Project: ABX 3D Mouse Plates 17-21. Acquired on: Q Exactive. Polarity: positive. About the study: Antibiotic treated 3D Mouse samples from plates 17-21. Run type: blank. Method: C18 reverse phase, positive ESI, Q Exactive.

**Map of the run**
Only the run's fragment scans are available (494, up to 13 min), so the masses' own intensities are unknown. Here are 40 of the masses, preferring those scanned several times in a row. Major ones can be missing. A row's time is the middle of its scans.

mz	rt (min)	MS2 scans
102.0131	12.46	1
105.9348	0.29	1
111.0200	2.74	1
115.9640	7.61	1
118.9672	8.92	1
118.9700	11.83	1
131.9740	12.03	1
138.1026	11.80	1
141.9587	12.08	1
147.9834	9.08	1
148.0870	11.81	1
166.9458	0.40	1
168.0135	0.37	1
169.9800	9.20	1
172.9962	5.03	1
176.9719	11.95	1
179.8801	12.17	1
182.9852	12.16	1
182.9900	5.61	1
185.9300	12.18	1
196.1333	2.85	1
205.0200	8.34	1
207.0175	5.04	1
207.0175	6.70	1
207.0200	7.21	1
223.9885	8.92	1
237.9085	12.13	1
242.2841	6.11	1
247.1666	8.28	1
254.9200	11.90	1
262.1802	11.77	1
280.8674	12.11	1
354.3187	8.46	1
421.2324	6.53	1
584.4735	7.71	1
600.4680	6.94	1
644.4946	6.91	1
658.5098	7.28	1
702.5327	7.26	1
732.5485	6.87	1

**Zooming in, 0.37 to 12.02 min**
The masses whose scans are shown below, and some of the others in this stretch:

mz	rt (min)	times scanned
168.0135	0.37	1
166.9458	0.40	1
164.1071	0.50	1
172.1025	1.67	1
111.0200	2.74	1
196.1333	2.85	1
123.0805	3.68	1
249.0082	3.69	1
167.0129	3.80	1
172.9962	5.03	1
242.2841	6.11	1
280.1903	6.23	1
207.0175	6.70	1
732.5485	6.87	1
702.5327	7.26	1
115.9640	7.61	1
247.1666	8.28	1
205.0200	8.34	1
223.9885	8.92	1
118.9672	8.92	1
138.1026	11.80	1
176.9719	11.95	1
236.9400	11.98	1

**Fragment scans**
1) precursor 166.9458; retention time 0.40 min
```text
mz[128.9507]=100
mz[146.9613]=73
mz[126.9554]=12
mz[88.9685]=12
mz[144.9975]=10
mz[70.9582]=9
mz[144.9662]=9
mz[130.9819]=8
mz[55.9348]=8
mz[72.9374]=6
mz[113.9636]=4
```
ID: Reads as inorganic or metal-containing ion.

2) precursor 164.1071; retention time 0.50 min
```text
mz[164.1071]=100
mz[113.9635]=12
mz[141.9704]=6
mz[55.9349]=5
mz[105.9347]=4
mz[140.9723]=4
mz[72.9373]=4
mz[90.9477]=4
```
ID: Tentative composition C10H14NO+.

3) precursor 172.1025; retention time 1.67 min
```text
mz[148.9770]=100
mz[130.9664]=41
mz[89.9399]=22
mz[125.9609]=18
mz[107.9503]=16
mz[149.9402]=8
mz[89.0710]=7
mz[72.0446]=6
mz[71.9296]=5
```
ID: No annotation.

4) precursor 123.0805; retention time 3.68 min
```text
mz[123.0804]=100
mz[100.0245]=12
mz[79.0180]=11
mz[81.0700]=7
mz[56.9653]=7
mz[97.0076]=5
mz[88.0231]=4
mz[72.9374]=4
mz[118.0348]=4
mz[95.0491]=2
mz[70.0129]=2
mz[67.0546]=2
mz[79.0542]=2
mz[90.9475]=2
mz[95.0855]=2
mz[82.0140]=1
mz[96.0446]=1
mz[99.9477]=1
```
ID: C8H11O+; most likely C8H10O as [M+H]+. No structure assigned.

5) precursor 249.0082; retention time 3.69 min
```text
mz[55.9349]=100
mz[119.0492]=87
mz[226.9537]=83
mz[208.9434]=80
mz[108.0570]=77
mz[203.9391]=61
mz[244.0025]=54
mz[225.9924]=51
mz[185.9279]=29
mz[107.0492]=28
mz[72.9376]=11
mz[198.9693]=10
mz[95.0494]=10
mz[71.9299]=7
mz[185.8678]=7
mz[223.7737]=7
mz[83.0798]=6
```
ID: Unassigned.

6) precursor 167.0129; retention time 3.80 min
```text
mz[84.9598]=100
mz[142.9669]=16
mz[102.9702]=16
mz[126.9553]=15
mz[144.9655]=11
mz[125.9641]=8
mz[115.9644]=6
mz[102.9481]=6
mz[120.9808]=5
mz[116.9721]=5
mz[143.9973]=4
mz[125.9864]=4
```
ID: Reads as inorganic or metal-containing ion.

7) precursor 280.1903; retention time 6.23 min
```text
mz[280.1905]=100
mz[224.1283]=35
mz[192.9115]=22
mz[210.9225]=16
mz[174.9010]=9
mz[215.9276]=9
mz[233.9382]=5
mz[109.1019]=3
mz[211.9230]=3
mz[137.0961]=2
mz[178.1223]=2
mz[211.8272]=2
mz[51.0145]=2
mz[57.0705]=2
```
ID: Composition C16H26NO3+; not identified further. This scan alone may not settle the call.

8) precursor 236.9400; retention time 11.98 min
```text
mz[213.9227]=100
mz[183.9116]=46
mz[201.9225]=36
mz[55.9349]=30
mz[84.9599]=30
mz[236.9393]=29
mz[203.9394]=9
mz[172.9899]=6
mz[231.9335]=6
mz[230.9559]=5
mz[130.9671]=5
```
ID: Reads as inorganic or metal-containing ion.

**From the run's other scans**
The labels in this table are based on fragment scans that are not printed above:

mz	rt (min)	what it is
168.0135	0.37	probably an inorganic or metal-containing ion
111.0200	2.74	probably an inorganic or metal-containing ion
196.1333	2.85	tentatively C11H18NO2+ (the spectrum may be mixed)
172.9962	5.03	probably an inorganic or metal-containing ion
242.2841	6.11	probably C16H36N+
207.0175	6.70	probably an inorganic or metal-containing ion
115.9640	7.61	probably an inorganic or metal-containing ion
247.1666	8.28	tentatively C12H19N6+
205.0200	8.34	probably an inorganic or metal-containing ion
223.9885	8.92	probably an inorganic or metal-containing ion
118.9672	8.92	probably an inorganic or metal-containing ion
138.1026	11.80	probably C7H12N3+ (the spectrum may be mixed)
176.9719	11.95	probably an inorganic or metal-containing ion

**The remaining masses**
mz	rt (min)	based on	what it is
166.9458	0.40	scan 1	probably an inorganic or metal-containing ion
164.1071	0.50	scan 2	tentatively C10H14NO+
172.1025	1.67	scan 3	unlabelled
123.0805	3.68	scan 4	probably C8H10O [M+H]+
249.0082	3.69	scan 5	unlabelled
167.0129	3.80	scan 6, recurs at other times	probably an inorganic or metal-containing ion (perhaps background, or a peak's tail)
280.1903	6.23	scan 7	probably C16H26NO3+
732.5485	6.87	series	likely an ethoxylated polymer, one of a series 44.026 Da apart in neutral mass
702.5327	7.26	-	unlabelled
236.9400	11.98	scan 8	probably an inorganic or metal-containing ion